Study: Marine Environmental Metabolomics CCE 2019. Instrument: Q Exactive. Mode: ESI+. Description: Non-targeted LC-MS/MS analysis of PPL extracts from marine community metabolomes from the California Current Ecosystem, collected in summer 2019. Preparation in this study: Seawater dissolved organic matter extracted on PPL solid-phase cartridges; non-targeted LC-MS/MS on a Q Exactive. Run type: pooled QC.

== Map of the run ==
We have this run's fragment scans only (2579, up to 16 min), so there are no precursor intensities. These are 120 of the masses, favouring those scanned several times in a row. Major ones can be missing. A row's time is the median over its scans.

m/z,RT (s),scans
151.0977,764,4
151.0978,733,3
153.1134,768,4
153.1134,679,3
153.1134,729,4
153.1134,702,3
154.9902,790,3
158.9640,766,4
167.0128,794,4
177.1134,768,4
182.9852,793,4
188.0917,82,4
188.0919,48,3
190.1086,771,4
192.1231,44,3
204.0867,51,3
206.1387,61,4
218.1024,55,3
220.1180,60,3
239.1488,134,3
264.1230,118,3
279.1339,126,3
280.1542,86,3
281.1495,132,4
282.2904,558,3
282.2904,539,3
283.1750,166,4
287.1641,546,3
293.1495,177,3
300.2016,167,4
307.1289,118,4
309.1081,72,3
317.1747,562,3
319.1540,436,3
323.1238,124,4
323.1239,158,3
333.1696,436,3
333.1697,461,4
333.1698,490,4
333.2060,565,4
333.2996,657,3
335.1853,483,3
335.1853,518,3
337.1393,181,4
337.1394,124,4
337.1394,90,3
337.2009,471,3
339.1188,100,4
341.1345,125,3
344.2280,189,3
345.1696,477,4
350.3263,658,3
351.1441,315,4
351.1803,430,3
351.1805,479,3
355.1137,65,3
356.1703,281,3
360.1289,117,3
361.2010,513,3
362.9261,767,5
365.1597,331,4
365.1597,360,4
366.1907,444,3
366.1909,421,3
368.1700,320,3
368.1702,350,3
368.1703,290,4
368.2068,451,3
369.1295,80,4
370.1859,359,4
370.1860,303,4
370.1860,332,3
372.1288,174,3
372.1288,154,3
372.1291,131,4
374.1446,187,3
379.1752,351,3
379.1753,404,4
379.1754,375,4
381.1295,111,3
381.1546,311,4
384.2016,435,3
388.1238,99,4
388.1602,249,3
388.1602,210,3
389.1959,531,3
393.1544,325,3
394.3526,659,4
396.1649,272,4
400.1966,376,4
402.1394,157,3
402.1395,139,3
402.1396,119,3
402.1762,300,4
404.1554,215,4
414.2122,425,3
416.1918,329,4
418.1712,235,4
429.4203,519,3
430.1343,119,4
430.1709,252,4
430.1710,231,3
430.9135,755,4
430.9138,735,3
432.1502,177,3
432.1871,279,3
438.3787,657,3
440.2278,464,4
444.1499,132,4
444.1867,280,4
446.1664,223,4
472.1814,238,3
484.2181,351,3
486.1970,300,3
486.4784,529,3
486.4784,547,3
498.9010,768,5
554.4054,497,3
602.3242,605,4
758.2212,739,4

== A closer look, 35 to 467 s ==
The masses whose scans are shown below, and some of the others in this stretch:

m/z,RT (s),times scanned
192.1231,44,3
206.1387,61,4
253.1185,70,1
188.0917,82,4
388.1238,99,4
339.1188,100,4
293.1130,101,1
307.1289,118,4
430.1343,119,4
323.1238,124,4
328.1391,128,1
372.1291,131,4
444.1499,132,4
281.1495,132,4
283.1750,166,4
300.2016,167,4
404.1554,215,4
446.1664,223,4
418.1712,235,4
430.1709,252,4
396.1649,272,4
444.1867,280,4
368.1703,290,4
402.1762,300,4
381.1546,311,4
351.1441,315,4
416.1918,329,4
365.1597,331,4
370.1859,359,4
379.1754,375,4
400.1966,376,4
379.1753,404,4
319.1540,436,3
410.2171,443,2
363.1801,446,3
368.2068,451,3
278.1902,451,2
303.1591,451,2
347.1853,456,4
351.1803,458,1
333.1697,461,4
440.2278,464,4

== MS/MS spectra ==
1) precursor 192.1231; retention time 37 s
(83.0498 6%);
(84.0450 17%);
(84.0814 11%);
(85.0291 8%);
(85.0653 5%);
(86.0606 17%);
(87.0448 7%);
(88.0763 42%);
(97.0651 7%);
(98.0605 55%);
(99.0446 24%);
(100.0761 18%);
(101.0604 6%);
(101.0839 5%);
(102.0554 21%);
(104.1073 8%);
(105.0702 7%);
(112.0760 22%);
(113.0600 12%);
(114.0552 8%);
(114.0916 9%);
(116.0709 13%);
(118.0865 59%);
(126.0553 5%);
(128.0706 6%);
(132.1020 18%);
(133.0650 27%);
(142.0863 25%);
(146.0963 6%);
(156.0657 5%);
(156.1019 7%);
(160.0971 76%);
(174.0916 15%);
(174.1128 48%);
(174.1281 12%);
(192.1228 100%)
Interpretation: C8H18NO4+; most likely C8H17NO4 as [M+H]+. No structure assigned.
Fragment ions:
  83.0498 C5H7O+
  84.0450 C4H6NO+
  84.0814 C5H10N+
  85.0291 C4H5O2+
  85.0653 C5H9O+
  86.0606 C4H8NO+
  87.0448 C4H7O2+
  88.0763 C4H10NO+
  97.0651 C6H9O+
  98.0605 C5H8NO+
  99.0446 C5H7O2+
  100.0761 C5H10NO+
  101.0604 C5H9O2+
  102.0554 C4H8NO2+
  104.1073 C5H14NO+
  112.0760 C6H10NO+
  113.0600 C6H9O2+
  114.0552 C5H8NO2+
  114.0916 C6H12NO+
  116.0709 C5H10NO2+
  118.0865 C5H12NO2+
  126.0553 C6H8NO2+
  128.0706 C6H10NO2+
  132.1020 C6H14NO2+
  142.0863 C7H12NO2+
  156.1019 C8H14NO2+
  160.0971 C7H14NO3+
  174.1128 C8H16NO3+
  192.1228 precursor

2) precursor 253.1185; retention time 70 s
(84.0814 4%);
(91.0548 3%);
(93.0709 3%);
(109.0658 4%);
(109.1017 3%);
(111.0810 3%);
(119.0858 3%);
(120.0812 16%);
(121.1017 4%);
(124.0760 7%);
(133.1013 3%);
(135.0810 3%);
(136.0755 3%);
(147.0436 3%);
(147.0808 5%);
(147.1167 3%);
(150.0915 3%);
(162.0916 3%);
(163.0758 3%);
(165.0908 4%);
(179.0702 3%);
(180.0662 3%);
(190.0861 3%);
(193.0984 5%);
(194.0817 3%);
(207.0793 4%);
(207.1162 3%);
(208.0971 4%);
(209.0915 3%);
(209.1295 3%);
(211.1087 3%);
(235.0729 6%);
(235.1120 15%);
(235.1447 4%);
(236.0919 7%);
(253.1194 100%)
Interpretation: C12H17N2O4+; most likely C12H16N2O4 as [M+H]+. No structure assigned.
Fragment ions:
  84.0814 C5H10N+
  91.0548 C7H7+
  93.0709 C7H9+
  109.0658 C7H9O+
  109.1017 C8H13+
  111.0810 C7H11O+
  119.0858 C9H11+
  120.0812 C8H10N+
  121.1017 C9H13+
  124.0760 C7H10NO+
  135.0810 C9H11O+
  136.0755 C8H10NO+
  147.0436 C9H7O2+
  147.0808 C10H11O+
  147.1167 C11H15+
  150.0915 C9H12NO+
  162.0916 C10H12NO+
  163.0758 C10H11O2+
  165.0908 C10H13O2+
  179.0702 C10H11O3+
  180.0662 C9H10NO3+
  190.0861 C11H12NO2+
  193.0984 C10H13N2O2+
  194.0817 C10H12NO3+
  208.0971 C11H14NO3+
  209.1295 C11H17N2O2+
  211.1087 C10H15N2O3+
  236.0919 C12H14NO4+
  253.1194 precursor

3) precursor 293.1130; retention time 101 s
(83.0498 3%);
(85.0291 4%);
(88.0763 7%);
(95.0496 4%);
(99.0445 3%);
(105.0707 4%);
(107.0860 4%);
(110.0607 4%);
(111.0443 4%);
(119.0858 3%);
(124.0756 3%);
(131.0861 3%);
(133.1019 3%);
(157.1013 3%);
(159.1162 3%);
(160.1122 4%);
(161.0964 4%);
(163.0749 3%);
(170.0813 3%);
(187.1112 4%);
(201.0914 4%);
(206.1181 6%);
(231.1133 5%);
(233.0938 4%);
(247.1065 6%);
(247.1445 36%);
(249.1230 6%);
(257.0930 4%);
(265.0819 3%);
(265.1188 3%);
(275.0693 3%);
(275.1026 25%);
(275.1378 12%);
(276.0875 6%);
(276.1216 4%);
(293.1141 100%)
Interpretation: Composition C14H17N2O5+; not identified further.
Fragment ions:
  83.0498 C5H7O+
  85.0291 C4H5O2+
  88.0763 C4H10NO+
  95.0496 C6H7O+
  99.0445 C5H7O2+
  105.0707 C8H9+
  107.0860 C8H11+
  110.0607 C6H8NO+
  111.0443 C6H7O2+
  119.0858 C9H11+
  124.0756 C7H10NO+
  131.0861 C10H11+
  157.1013 C12H13+
  160.1122 C11H14N+
  161.0964 C11H13O+
  170.0813 C8H12NO3+
  201.0914 C13H13O2+
  206.1181 C12H16NO2+
  231.1133 C13H15N2O2+
  233.0938 C12H13N2O3+
  257.0930 C14H13N2O3+
  265.0819 C12H13N2O5+
  265.1188 C13H17N2O4+
  275.1026 C14H15N2O4+
  276.0875 C14H14NO5+
  293.1141 precursor

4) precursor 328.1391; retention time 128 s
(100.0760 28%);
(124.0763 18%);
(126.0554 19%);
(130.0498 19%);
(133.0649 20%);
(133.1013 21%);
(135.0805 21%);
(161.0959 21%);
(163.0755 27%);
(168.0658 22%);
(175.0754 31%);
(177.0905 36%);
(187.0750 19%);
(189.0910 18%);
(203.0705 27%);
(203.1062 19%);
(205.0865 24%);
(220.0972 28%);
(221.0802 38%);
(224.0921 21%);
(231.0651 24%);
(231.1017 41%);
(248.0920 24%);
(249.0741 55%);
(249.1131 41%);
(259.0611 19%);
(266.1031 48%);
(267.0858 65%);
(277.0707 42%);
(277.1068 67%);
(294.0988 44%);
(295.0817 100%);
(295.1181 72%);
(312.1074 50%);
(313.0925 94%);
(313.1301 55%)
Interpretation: Ion formula probably C15H22NO7+.

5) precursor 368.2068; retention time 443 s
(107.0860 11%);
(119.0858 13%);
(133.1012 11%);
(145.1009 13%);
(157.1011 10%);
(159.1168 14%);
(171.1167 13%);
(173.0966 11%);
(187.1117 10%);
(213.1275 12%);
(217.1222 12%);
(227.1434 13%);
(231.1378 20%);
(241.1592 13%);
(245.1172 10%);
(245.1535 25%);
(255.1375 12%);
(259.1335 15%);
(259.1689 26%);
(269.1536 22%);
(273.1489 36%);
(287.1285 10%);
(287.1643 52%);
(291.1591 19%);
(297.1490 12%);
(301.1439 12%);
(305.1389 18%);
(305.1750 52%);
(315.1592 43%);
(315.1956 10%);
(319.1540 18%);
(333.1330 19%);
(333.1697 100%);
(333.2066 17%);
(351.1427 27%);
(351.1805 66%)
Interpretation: C19H30NO6+; most likely C19H26O6 as [M+NH4]+. No structure assigned.
Fragment ions:
  107.0860 C8H11+
  119.0858 C9H11+
  157.1011 C12H13+
  159.1168 C12H15+
  171.1167 C13H15+
  173.0966 C12H13O+
  187.1117 C13H15O+
  217.1222 C14H17O2+
  227.1434 C16H19O+
  231.1378 C15H19O2+
  241.1592 C17H21O+
  245.1535 C16H21O2+
  259.1335 C16H19O3+
  269.1536 C18H21O2+
  273.1489 C17H21O3+
  287.1285 C17H19O4+
  287.1643 C18H23O3+
  291.1591 C17H23O4+
  297.1490 C19H21O3+
  301.1439 C18H21O4+
  305.1389 C17H21O5+
  305.1750 C18H25O4+
  315.1592 C19H23O4+
  333.1697 C19H25O5+
  351.1805 C19H27O6+

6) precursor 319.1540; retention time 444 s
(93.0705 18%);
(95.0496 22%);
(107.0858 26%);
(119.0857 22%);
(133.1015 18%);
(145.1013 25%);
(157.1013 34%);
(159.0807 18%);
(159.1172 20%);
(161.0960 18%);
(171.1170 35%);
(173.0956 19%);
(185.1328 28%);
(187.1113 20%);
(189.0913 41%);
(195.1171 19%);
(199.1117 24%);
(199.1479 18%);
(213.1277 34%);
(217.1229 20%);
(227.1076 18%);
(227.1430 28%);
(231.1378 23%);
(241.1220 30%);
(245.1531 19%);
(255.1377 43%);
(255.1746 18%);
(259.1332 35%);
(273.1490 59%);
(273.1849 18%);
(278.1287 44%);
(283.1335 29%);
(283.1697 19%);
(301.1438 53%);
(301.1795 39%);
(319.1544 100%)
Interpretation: Composition C18H23O5+; not identified further. May be an in-source fragment.
Fragment ions:
  93.0705 C7H9+
  95.0496 C6H7O+
  107.0858 C8H11+
  119.0857 C9H11+
  157.1013 C12H13+
  159.0807 C11H11O+
  159.1172 C12H15+
  161.0960 C11H13O+
  171.1170 C13H15+
  185.1328 C14H17+
  189.0913 C12H13O2+
  195.1171 C15H15+
  199.1117 C14H15O+
  199.1479 C15H19+
  213.1277 C15H17O+
  217.1229 C14H17O2+
  227.1076 C15H15O2+
  227.1430 C16H19O+
  231.1378 C15H19O2+
  259.1332 C16H19O3+
  273.1490 C17H21O3+
  283.1335 C18H19O3+
  301.1438 C18H21O4+
  319.1544 precursor

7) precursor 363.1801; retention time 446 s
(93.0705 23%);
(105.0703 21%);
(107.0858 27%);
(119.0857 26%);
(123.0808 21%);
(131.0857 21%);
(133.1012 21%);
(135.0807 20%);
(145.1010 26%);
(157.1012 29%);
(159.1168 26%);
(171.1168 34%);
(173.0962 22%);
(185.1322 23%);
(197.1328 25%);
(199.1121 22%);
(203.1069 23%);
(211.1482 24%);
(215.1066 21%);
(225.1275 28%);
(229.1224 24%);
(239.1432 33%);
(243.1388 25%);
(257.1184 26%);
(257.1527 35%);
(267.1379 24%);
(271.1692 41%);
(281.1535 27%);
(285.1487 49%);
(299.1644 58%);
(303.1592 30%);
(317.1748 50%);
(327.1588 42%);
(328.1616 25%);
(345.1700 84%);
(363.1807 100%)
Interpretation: Composition C20H27O6+; not identified further.
Fragment ions:
  93.0705 C7H9+
  105.0703 C8H9+
  107.0858 C8H11+
  119.0857 C9H11+
  123.0808 C8H11O+
  131.0857 C10H11+
  135.0807 C9H11O+
  157.1012 C12H13+
  159.1168 C12H15+
  171.1168 C13H15+
  173.0962 C12H13O+
  185.1322 C14H17+
  197.1328 C15H17+
  199.1121 C14H15O+
  203.1069 C13H15O2+
  211.1482 C16H19+
  215.1066 C14H15O2+
  225.1275 C16H17O+
  229.1224 C15H17O2+
  239.1432 C17H19O+
  243.1388 C16H19O2+
  257.1184 C16H17O3+
  267.1379 C18H19O2+
  271.1692 C18H23O2+
  285.1487 C18H21O3+
  299.1644 C19H23O3+
  303.1592 C18H23O4+
  317.1748 C19H25O4+
  345.1700 C20H25O5+
  363.1807 precursor

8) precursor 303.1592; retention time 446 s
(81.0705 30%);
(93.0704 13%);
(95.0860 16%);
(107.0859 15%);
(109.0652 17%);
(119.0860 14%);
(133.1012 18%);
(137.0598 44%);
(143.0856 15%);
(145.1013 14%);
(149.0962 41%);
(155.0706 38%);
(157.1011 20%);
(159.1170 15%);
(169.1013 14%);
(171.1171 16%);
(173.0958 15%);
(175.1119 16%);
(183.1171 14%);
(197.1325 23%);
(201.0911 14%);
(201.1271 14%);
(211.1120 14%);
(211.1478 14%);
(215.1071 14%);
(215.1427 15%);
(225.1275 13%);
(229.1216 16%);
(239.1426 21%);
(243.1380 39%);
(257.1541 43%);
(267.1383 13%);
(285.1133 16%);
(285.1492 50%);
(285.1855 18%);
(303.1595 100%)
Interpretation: Composition C18H23O4+; not identified further.
Fragment ions:
  81.0705 C6H9+
  93.0704 C7H9+
  95.0860 C7H11+
  107.0859 C8H11+
  109.0652 C7H9O+
  119.0860 C9H11+
  137.0598 C8H9O2+
  143.0856 C11H11+
  149.0962 C10H13O+
  155.0706 C8H11O3+
  157.1011 C12H13+
  159.1170 C12H15+
  169.1013 C13H13+
  171.1171 C13H15+
  173.0958 C12H13O+
  175.1119 C12H15O+
  183.1171 C14H15+
  197.1325 C15H17+
  201.0911 C13H13O2+
  201.1271 C14H17O+
  211.1120 C15H15O+
  215.1071 C14H15O2+
  225.1275 C16H17O+
  243.1380 C16H19O2+
  257.1541 C17H21O2+
  267.1383 C18H19O2+
  285.1492 C18H21O3+
  303.1595 precursor

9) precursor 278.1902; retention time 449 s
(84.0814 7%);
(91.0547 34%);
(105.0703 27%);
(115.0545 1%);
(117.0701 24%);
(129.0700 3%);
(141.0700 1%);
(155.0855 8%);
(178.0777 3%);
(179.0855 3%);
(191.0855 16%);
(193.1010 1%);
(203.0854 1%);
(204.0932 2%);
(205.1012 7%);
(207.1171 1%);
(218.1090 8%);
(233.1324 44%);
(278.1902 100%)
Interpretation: Composition C20H24N+; not identified further.
Fragment ions:
  84.0814 C5H10N+
  91.0547 C7H7+
  105.0703 C8H9+
  117.0701 C9H9+
  129.0700 C10H9+
  155.0855 C12H11+
  179.0855 C14H11+
  191.0855 C15H11+
  205.1012 C16H13+
  218.1090 C17H14+•
  233.1324 C18H17+
  278.1902 precursor

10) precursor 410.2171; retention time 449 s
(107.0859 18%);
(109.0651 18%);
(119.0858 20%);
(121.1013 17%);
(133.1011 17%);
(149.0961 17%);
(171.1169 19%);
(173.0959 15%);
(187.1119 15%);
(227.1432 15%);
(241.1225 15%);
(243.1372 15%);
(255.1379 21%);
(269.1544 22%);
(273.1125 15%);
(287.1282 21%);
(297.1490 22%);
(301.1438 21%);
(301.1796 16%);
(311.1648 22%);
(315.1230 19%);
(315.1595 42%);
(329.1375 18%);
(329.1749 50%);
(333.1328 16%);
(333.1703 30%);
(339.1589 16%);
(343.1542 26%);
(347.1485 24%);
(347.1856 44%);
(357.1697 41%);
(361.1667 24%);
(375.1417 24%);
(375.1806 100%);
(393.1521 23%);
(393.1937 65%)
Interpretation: C21H32NO7+; most likely C21H28O7 as [M+NH4]+. No structure assigned.
Fragment ions:
  107.0859 C8H11+
  109.0651 C7H9O+
  119.0858 C9H11+
  121.1013 C9H13+
  149.0961 C10H13O+
  171.1169 C13H15+
  173.0959 C12H13O+
  187.1119 C13H15O+
  227.1432 C16H19O+
  269.1544 C18H21O2+
  297.1490 C19H21O3+
  301.1438 C18H21O4+
  311.1648 C20H23O3+
  315.1230 C18H19O5+
  315.1595 C19H23O4+
  329.1749 C20H25O4+
  333.1703 C19H25O5+
  343.1542 C20H23O5+
  347.1856 C20H27O5+
  357.1697 C21H25O5+
  361.1667 C20H25O6+
  375.1806 C21H27O6+

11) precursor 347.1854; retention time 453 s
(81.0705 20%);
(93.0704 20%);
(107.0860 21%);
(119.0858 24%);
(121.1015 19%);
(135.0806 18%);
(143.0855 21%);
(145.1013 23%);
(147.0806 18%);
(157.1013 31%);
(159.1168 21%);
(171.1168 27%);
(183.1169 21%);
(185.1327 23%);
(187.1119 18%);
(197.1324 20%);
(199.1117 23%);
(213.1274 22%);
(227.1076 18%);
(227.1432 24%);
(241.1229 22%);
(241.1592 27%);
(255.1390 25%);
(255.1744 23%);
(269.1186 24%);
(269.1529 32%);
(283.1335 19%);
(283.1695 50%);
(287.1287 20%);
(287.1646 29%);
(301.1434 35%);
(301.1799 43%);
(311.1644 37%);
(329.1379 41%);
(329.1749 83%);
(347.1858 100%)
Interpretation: Composition C20H27O5+; not identified further.
Fragment ions:
  81.0705 C6H9+
  93.0704 C7H9+
  107.0860 C8H11+
  119.0858 C9H11+
  121.1015 C9H13+
  135.0806 C9H11O+
  143.0855 C11H11+
  147.0806 C10H11O+
  157.1013 C12H13+
  159.1168 C12H15+
  171.1168 C13H15+
  183.1169 C14H15+
  185.1327 C14H17+
  187.1119 C13H15O+
  197.1324 C15H17+
  199.1117 C14H15O+
  213.1274 C15H17O+
  227.1076 C15H15O2+
  227.1432 C16H19O+
  241.1229 C16H17O2+
  241.1592 C17H21O+
  255.1390 C17H19O2+
  255.1744 C18H23O+
  269.1186 C17H17O3+
  283.1335 C18H19O3+
  283.1695 C19H23O2+
  287.1287 C17H19O4+
  287.1646 C18H23O3+
  301.1799 C19H25O3+
  311.1644 C20H23O3+
  329.1749 C20H25O4+
  347.1858 precursor

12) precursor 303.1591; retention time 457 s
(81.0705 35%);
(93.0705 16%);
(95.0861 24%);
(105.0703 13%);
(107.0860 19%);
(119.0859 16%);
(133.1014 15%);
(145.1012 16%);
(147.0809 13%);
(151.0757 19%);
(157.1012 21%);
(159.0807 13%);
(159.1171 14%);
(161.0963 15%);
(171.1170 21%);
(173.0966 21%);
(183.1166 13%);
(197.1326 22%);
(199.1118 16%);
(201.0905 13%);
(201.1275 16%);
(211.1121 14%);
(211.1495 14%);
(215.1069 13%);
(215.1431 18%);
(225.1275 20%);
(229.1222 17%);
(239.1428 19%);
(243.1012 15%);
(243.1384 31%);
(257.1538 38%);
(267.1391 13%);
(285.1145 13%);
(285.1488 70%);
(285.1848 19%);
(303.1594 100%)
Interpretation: Composition C18H23O4+; not identified further.
Fragment ions:
  81.0705 C6H9+
  93.0705 C7H9+
  95.0861 C7H11+
  105.0703 C8H9+
  107.0860 C8H11+
  119.0859 C9H11+
  147.0809 C10H11O+
  151.0757 C9H11O2+
  157.1012 C12H13+
  159.0807 C11H11O+
  159.1171 C12H15+
  161.0963 C11H13O+
  171.1170 C13H15+
  173.0966 C12H13O+
  183.1166 C14H15+
  197.1326 C15H17+
  199.1118 C14H15O+
  201.1275 C14H17O+
  211.1121 C15H15O+
  211.1495 C16H19+
  215.1069 C14H15O2+
  215.1431 C15H19O+
  225.1275 C16H17O+
  229.1222 C15H17O2+
  243.1384 C16H19O2+
  257.1538 C17H21O2+
  267.1391 C18H19O2+
  285.1488 C18H21O3+
  303.1594 precursor

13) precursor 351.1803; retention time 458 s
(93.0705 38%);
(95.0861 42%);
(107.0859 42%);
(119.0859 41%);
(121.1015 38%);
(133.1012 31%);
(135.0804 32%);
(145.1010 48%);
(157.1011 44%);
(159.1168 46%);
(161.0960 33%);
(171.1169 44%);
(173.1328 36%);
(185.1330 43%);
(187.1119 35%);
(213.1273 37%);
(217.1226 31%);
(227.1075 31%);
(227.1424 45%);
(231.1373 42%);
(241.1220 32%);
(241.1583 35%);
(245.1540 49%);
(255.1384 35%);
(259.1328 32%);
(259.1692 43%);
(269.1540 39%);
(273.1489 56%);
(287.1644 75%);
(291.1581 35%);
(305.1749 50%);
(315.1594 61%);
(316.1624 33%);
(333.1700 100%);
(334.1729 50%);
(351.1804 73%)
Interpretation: Composition C19H27O6+; not identified further.
Fragment ions:
  93.0705 C7H9+
  95.0861 C7H11+
  107.0859 C8H11+
  119.0859 C9H11+
  121.1015 C9H13+
  135.0804 C9H11O+
  157.1011 C12H13+
  159.1168 C12H15+
  161.0960 C11H13O+
  171.1169 C13H15+
  173.1328 C13H17+
  185.1330 C14H17+
  187.1119 C13H15O+
  213.1273 C15H17O+
  217.1226 C14H17O2+
  245.1540 C16H21O2+
  255.1384 C17H19O2+
  259.1328 C16H19O3+
  259.1692 C17H23O2+
  269.1540 C18H21O2+
  273.1489 C17H21O3+
  287.1644 C18H23O3+
  305.1749 C18H25O4+
  315.1594 C19H23O4+
  333.1700 C19H25O5+
  351.1804 precursor

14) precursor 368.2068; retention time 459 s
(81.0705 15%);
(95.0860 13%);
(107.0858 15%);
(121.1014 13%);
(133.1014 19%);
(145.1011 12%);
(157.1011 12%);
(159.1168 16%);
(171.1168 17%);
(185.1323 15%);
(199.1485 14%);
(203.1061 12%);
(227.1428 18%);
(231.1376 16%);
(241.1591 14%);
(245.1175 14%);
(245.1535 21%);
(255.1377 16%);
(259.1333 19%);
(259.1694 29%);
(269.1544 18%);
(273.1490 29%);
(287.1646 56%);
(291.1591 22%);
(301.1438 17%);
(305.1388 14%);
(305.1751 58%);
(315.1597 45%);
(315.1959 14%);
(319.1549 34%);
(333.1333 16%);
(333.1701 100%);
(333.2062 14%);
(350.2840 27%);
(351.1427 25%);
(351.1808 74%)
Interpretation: C19H30NO6+; most likely C19H26O6 as [M+NH4]+. No structure assigned.
Fragment ions:
  81.0705 C6H9+
  95.0860 C7H11+
  107.0858 C8H11+
  121.1014 C9H13+
  157.1011 C12H13+
  159.1168 C12H15+
  171.1168 C13H15+
  185.1323 C14H17+
  199.1485 C15H19+
  241.1591 C17H21O+
  245.1535 C16H21O2+
  259.1333 C16H19O3+
  259.1694 C17H23O2+
  269.1544 C18H21O2+
  273.1490 C17H21O3+
  287.1646 C18H23O3+
  291.1591 C17H23O4+
  301.1438 C18H21O4+
  305.1388 C17H21O5+
  305.1751 C18H25O4+
  315.1597 C19H23O4+
  319.1549 C18H23O5+
  333.1701 C19H25O5+
  351.1808 C19H27O6+

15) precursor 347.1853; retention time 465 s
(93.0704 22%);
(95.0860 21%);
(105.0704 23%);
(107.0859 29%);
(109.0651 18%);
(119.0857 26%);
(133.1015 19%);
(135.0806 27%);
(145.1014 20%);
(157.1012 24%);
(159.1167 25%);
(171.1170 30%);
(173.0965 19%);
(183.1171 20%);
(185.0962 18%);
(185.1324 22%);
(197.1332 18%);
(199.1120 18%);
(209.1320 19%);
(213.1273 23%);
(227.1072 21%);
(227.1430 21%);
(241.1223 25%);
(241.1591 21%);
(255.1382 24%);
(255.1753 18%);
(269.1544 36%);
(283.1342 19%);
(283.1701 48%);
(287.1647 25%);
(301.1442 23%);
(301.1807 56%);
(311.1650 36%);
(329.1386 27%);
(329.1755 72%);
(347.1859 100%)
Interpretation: Composition C20H27O5+; not identified further.
Fragment ions:
  93.0704 C7H9+
  95.0860 C7H11+
  105.0704 C8H9+
  107.0859 C8H11+
  109.0651 C7H9O+
  119.0857 C9H11+
  135.0806 C9H11O+
  157.1012 C12H13+
  159.1167 C12H15+
  171.1170 C13H15+
  173.0965 C12H13O+
  183.1171 C14H15+
  185.0962 C13H13O+
  185.1324 C14H17+
  197.1332 C15H17+
  199.1120 C14H15O+
  213.1273 C15H17O+
  227.1072 C15H15O2+
  227.1430 C16H19O+
  241.1223 C16H17O2+
  241.1591 C17H21O+
  255.1382 C17H19O2+
  255.1753 C18H23O+
  269.1544 C18H21O2+
  283.1342 C18H19O3+
  283.1701 C19H23O2+
  287.1647 C18H23O3+
  301.1442 C18H21O4+
  301.1807 C19H25O3+
  311.1650 C20H23O3+
  329.1755 C20H25O4+
  347.1859 precursor

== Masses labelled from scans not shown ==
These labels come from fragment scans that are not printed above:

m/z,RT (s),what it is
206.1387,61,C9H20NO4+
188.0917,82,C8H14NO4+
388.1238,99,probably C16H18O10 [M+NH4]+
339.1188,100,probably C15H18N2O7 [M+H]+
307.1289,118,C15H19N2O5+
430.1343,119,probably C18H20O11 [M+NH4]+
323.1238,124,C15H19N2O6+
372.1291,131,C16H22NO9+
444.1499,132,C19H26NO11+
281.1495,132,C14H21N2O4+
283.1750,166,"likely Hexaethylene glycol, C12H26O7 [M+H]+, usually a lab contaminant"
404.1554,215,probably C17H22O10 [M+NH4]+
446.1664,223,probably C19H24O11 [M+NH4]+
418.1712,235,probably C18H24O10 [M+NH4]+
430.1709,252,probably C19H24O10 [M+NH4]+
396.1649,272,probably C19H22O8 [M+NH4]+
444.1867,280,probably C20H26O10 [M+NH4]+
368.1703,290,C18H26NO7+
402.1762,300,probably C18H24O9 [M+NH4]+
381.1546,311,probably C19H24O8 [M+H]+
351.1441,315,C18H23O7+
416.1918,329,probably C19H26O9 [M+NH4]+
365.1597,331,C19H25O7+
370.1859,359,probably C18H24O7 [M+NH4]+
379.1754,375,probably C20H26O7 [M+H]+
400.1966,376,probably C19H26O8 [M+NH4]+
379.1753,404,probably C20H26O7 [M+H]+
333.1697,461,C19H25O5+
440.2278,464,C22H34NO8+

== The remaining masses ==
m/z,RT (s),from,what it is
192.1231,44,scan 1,probably C8H17NO4 [M+H]+
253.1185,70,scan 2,probably C12H16N2O4 [M+H]+
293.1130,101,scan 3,C14H17N2O5+
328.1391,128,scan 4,tentatively C15H22NO7+
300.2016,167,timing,"probably [M+NH4]+ of the molecule that gives 283.1750 (likely Hexaethylene glycol), usually a lab contaminant"
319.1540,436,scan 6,C18H23O5+
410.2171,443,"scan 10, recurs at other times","probably C21H28O7 [M+NH4]+ (perhaps background, or a peak's tail)"
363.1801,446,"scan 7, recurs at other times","C20H27O6+ (perhaps background, or a peak's tail)"
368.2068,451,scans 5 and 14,probably C19H26O6 [M+NH4]+
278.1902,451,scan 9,C20H24N+
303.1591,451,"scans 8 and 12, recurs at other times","C18H23O4+ (perhaps background, or a peak's tail)"
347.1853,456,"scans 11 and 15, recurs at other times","C20H27O5+ (perhaps background, or a peak's tail)"
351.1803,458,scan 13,C19H27O6+

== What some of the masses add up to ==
- At 166 s, 2 masses probably come from one molecule, likely Hexaethylene glycol (C12H26O7), usually a lab contaminant: 283.1750 [M+H]+ and 300.2016 [M+NH4]+.